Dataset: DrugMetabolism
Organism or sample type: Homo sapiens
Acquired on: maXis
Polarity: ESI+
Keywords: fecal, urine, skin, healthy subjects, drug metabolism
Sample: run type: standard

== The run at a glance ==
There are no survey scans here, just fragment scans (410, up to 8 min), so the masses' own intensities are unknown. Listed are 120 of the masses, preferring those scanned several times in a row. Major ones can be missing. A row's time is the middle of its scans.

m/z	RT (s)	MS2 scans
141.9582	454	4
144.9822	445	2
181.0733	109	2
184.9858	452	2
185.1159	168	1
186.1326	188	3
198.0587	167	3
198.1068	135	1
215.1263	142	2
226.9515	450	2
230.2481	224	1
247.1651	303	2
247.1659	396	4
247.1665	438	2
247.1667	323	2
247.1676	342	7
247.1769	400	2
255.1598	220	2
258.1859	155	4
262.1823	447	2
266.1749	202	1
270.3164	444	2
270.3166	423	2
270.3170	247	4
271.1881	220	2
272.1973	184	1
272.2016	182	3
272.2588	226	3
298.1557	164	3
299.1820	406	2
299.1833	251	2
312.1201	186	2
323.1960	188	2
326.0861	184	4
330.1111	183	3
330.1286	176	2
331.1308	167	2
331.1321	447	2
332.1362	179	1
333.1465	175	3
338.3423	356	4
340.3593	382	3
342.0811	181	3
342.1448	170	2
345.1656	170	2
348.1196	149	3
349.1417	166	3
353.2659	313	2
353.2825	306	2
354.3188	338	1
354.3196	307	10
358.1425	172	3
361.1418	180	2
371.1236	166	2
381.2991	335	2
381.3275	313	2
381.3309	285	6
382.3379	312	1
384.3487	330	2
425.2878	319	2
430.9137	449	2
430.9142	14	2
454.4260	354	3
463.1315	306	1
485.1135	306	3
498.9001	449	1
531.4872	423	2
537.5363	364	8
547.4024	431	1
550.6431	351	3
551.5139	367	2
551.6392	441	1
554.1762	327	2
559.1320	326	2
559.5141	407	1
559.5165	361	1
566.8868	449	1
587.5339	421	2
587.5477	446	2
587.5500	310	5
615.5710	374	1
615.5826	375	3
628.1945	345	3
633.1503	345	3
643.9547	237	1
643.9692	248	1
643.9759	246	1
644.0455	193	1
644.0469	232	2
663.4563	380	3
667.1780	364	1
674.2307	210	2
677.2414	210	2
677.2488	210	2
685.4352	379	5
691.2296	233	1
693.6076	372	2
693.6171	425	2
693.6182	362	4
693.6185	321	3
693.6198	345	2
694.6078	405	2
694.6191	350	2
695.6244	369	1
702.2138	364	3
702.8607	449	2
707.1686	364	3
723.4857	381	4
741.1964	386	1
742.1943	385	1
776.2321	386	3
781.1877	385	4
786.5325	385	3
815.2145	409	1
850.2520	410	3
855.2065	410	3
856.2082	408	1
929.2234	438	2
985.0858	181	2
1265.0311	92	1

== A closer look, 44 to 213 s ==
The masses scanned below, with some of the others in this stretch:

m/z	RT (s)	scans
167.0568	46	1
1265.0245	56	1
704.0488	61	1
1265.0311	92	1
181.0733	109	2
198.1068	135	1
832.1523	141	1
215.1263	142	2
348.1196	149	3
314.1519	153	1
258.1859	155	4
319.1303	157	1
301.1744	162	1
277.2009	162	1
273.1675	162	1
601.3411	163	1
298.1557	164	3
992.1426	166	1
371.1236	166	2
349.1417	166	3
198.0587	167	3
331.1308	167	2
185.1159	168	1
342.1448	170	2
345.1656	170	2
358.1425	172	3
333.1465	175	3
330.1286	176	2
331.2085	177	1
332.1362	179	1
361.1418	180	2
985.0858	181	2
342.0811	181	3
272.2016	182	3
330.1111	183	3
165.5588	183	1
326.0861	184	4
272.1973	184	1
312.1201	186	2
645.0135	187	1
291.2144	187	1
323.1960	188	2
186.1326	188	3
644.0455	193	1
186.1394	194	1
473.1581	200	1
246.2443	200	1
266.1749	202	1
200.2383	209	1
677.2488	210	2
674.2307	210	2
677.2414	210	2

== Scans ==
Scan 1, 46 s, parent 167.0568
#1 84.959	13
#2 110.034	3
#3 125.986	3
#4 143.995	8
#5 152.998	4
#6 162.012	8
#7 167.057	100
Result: Best ion formula, uncertain: C6H7N4O2+.

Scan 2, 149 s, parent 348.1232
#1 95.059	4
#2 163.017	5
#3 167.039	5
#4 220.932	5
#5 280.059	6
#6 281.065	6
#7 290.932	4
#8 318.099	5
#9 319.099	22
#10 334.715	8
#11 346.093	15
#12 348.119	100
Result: Best ion formula, uncertain: C21H18NO4+. A better scan would help confirm this.

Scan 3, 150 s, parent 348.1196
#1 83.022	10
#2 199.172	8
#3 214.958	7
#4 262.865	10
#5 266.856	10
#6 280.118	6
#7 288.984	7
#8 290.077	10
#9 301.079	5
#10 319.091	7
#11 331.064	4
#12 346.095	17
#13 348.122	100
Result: Best ion formula, uncertain: C21H18NO4+. A better scan would help confirm this.

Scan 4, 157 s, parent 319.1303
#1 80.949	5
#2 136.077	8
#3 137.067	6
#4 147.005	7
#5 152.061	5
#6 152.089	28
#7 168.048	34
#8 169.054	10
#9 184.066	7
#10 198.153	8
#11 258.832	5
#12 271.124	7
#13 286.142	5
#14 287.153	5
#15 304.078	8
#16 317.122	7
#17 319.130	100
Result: Ion formula C19H20NaO3+; adduct and structure open. This ion alone may not settle the call.

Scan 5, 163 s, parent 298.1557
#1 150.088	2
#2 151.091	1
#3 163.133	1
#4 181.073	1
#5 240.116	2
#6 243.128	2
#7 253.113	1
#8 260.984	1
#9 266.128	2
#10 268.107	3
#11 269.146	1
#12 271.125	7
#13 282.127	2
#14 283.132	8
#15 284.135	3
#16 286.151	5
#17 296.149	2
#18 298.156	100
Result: Best ion formula, uncertain: C17H20N3O2+. A better scan would help confirm this.

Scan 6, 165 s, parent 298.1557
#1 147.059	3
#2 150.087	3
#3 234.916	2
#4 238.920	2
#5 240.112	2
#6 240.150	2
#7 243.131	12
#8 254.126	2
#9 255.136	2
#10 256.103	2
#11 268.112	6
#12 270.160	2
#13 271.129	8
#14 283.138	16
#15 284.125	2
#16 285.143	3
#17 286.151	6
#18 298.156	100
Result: Best ion formula, uncertain: C17H20N3O2+. A better scan would help confirm this.

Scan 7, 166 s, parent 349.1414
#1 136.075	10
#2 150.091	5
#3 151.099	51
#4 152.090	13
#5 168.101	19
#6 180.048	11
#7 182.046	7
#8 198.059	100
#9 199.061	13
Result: Best ion formula, uncertain: C20H22NaO4+. This ion alone may not settle the call. Some main peaks are unassigned, so the spectrum may be mixed.

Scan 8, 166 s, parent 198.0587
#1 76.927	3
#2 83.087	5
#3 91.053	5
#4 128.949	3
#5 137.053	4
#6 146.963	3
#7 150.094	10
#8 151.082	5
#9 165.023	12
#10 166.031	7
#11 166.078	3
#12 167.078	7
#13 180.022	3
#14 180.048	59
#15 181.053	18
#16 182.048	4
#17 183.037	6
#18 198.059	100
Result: C9H12NO2S+; most likely C9H11NO2S as [M+H]+. No structure assigned. A better scan would help confirm this. Estimated probability 0.76.
Assigned peaks: 198.059 = C9H12NO2S+ (precursor); 180.048 = C9H10NOS+ loss of H2O; 166.031 = C8H8NOS+ loss of CH4O; 91.053 = C7H7+

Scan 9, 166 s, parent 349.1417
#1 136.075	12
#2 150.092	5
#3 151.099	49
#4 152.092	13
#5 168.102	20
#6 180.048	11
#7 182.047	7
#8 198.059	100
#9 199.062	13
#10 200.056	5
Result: Best ion formula, uncertain: C20H22NaO4+. This ion alone may not settle the call. Some main peaks are unassigned, so the spectrum may be mixed.

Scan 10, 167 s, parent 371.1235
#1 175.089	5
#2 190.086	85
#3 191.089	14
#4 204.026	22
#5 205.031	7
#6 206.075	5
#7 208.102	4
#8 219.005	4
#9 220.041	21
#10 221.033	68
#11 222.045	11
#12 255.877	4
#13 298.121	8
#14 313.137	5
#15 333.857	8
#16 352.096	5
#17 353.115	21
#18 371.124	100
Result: Ranked ion formulas (unconfirmed): C14H24N2NaO6S+, score 0.23.

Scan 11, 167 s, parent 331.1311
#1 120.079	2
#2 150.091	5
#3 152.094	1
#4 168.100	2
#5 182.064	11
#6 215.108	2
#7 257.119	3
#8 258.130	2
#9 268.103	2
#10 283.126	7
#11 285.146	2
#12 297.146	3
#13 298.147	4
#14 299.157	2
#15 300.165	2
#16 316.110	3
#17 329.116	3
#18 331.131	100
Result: Ranked ion formulas (unconfirmed): C14H23N2O5S+, score 0.10. Neutral losses: CH4S to 283.126.

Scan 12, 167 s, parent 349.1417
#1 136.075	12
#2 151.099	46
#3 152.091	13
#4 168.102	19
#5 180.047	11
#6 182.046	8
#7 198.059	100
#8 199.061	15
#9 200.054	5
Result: Best ion formula, uncertain: C20H22NaO4+. This ion alone may not settle the call. Some main peaks are unassigned, so the spectrum may be mixed.

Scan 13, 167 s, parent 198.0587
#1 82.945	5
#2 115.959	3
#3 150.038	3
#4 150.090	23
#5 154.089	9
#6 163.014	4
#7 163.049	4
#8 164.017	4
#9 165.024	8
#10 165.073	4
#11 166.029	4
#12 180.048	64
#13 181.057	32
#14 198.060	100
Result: Ranked ion formulas (unconfirmed): C9H12NO2S+, score 0.66. The first would be C9H11NO2S as [M+H]+. If C9H12NO2S+: fragment formulas: 180.048 C9H10NOS+, 164.017 C8H6NOS+, 150.090 C9H12NO+, 150.038 C8H8NS+. Neutral losses: H2O to 180.048.

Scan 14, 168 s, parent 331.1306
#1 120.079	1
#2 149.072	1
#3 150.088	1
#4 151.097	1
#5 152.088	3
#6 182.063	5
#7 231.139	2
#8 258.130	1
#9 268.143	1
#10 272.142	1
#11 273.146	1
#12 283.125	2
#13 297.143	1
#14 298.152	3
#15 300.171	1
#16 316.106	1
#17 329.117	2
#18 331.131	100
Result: Neutral losses: H2S to 297.143, CH4S to 283.125.

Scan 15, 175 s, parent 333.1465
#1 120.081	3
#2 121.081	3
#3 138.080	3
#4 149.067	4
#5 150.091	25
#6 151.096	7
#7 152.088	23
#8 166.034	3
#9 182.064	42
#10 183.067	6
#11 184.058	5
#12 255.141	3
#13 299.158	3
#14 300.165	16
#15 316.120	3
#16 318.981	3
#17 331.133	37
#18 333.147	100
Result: Ranked ion formulas (unconfirmed): C14H25N2O5S+, score 0.27. Low-mass fragments fit 120.081 C8H10N+.

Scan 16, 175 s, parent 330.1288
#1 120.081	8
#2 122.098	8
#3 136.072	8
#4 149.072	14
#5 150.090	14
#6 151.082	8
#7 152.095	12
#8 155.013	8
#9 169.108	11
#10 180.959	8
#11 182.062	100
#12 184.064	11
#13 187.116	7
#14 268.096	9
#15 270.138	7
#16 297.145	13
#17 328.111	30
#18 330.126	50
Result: [M+H]+ of C17H19N3O2S; best candidate, uncertain: Ufiprazole, COc1ccc2nc(SCc3ncc(C)c(OC)c3C)[nH]c2c1. Estimated probability 0.58.
Assigned peaks: 330.126 = C17H20N3O2S+ (precursor); 182.062 = C9H12NOS+; 150.090 = C9H12NO+; 149.072 = C8H9N2O+; 120.081 = C8H10N+
Structure candidates for C17H19N3O2S [M+H]+, most likely first: Ufiprazole, COc1ccc2nc(SCc3ncc(C)c(OC)c3C)[nH]c2c1, p=0.58; none of these, p=0.42

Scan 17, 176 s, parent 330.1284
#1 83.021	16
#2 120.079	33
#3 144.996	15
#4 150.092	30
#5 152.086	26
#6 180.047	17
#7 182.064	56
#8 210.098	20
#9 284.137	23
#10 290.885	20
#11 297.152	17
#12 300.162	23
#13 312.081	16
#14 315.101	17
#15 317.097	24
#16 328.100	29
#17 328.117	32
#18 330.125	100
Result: [M+H]+ of C17H19N3O2S; best candidate, uncertain: Ufiprazole, COc1ccc2nc(SCc3ncc(C)c(OC)c3C)[nH]c2c1.

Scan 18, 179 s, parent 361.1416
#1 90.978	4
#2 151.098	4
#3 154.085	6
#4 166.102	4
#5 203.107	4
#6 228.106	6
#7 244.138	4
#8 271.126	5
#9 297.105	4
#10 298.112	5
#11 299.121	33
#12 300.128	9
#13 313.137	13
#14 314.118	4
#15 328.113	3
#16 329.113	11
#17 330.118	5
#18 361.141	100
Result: Neutral losses: CH4O to 329.113, CH4S to 313.137.

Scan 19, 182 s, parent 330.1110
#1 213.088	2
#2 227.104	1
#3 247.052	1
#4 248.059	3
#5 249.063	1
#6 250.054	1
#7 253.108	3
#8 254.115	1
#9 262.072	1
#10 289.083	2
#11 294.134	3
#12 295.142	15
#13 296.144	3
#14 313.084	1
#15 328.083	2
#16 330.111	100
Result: Best ion formula, uncertain: C16H17ClN5O+. Estimated probability 0.63.
Assigned peaks: 330.111 = C16H17ClN5O+ (precursor); 313.084 = C16H14ClN4O+ loss of NH3; 294.134 = C16H16N5O+ loss of HCl; 289.083 = C14H14ClN4O+ loss of C2H3N; 262.072 = C13H13ClN3O+ loss of C3H4N2; 253.108 = C14H13N4O+ loss of C2H4ClN; 248.059 = C12H11ClN3O+ loss of C4H6N2

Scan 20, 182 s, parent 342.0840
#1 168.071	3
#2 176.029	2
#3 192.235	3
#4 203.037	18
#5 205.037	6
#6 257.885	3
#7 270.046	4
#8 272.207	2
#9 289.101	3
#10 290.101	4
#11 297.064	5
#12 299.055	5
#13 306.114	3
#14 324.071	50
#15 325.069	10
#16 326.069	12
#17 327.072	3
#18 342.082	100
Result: [M+H]+ of C18H13ClFN3O; best candidate, uncertain: alpha-Hydroxymidazolam, OCc1ncc2n1-c1ccc(Cl)cc1C(c1ccccc1F)=NC2. A better scan would help confirm this. Estimated probability 0.65.
Assigned peaks: 342.082 = C18H14ClFN3O+ (precursor); 324.071 = C18H12ClFN3+ loss of H2O; 270.046 = C16H10ClFN+ loss of C2H4N2O
Structure candidates for C18H13ClFN3O [M+H]+, most likely first: alpha-Hydroxymidazolam, OCc1ncc2n1-c1ccc(Cl)cc1C(c1ccccc1F)=NC2, p=0.65; 4-hydroxymidazolam, Cc1ncc2n1-c1ccc(Cl)cc1C(c1ccccc1F)=NC2O, p=0.07; none of these, p=0.28

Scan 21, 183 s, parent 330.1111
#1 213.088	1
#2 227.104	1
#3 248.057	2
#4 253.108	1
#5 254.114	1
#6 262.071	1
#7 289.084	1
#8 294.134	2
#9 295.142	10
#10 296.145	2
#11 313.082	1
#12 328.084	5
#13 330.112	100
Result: C16H17ClN5O+; most likely C16H16ClN5O as [M+H]+. No structure assigned. Estimated probability 0.75.
Assigned peaks: 330.112 = C16H17ClN5O+ (precursor); 313.082 = C16H14ClN4O+ loss of NH3; 294.134 = C16H16N5O+ loss of HCl; 289.084 = C14H14ClN4O+ loss of C2H3N; 262.071 = C13H13ClN3O+ loss of C3H4N2; 253.108 = C14H13N4O+ loss of C2H4ClN; 248.057 = C12H11ClN3O+ loss of C4H6N2

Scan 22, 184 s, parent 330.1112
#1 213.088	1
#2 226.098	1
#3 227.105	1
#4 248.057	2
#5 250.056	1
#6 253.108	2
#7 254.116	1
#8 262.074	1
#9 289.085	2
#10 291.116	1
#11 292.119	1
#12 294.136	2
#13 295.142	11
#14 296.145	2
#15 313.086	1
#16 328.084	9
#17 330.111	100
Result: C16H17ClN5O+; most likely C16H16ClN5O as [M+H]+. No structure assigned. Estimated probability 0.75.
Assigned peaks: 330.111 = C16H17ClN5O+ (precursor); 313.086 = C16H14ClN4O+ loss of NH3; 294.136 = C16H16N5O+ loss of HCl; 289.085 = C14H14ClN4O+ loss of C2H3N; 262.074 = C13H13ClN3O+ loss of C3H4N2; 253.108 = C14H13N4O+ loss of C2H4ClN; 248.057 = C12H11ClN3O+ loss of C4H6N2

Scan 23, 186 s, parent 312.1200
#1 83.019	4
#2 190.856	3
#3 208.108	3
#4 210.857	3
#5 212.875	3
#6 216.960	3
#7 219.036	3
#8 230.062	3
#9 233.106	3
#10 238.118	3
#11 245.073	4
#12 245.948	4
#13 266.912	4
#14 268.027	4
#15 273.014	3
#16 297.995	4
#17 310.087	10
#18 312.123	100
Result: Neutral losses: C2H2O3 to 238.118.

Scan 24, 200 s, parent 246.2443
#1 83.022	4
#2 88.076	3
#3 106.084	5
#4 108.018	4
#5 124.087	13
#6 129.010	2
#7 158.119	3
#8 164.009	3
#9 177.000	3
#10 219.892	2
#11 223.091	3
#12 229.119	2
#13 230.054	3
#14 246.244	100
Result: Best ion formula, uncertain: C14H32NO2+.

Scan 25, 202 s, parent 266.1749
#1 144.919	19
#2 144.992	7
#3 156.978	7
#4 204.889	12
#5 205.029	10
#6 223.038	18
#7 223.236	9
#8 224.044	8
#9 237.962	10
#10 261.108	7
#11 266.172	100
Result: Ion formula C13H25NNaO3+; adduct and structure open. This ion alone may not settle the call.

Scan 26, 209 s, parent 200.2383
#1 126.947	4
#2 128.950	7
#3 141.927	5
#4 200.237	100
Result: Best ion formula, uncertain: C13H30N+.

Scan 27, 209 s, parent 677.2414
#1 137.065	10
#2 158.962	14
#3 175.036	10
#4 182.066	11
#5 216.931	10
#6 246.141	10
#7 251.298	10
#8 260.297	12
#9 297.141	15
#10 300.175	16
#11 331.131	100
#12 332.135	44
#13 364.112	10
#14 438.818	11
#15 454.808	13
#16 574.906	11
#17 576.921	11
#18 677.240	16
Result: No annotation.

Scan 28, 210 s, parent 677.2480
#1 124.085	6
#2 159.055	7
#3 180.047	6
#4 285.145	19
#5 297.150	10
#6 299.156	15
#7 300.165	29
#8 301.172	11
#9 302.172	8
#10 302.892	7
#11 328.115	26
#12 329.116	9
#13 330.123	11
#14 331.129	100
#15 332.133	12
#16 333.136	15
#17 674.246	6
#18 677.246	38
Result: Ranked ion formulas (unconfirmed): C30H47O13P2+, score 0.22.

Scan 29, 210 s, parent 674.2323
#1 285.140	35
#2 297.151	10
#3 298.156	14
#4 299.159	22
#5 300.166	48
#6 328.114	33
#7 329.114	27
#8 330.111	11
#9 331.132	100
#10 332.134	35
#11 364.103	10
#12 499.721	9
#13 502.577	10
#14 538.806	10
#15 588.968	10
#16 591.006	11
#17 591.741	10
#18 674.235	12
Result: Ranked ion formulas (unconfirmed): C29H40NO17+, score 0.10.

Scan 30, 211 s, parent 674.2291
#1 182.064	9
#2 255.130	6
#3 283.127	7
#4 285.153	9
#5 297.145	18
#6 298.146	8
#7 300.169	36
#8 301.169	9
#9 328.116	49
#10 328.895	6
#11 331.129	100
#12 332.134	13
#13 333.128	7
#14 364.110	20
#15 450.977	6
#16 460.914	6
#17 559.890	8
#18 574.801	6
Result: Ranked ion formulas (unconfirmed): C29H40NO17+, score 0.46.

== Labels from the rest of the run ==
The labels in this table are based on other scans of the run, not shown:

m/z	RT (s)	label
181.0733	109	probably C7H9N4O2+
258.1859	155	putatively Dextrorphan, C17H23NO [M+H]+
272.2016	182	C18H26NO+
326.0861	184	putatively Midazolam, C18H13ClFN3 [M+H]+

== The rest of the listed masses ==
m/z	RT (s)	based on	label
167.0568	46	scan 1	tentatively C6H7N4O2+
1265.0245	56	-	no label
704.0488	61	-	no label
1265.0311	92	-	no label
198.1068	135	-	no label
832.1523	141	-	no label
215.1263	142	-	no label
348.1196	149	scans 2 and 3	tentatively C21H18NO4+
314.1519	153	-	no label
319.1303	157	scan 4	probably C19H20NaO3+
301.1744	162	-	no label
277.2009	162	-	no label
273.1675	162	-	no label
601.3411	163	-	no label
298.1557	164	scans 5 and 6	tentatively C17H20N3O2+
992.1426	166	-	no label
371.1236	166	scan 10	no label
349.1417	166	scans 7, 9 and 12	tentatively C20H22NaO4+ (the spectrum may be mixed)
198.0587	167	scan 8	probably C9H11NO2S [M+H]+
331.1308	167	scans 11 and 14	no label
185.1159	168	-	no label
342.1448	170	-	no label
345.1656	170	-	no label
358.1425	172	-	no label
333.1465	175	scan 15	no label
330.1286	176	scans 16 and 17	tentatively Ufiprazole, C17H19N3O2S [M+H]+
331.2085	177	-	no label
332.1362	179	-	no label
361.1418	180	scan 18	no label
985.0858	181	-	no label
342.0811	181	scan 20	tentatively alpha-Hydroxymidazolam, C18H13ClFN3O [M+H]+
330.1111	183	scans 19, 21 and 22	probably C16H16ClN5O [M+H]+
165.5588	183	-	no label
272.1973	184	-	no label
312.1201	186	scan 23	no label
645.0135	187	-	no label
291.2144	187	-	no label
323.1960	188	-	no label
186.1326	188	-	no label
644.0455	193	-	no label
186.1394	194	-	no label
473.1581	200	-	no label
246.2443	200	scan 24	tentatively C14H32NO2+
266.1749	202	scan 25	probably C13H25NNaO3+
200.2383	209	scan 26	tentatively C13H30N+
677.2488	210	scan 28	no label
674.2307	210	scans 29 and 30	no label
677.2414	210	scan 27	no label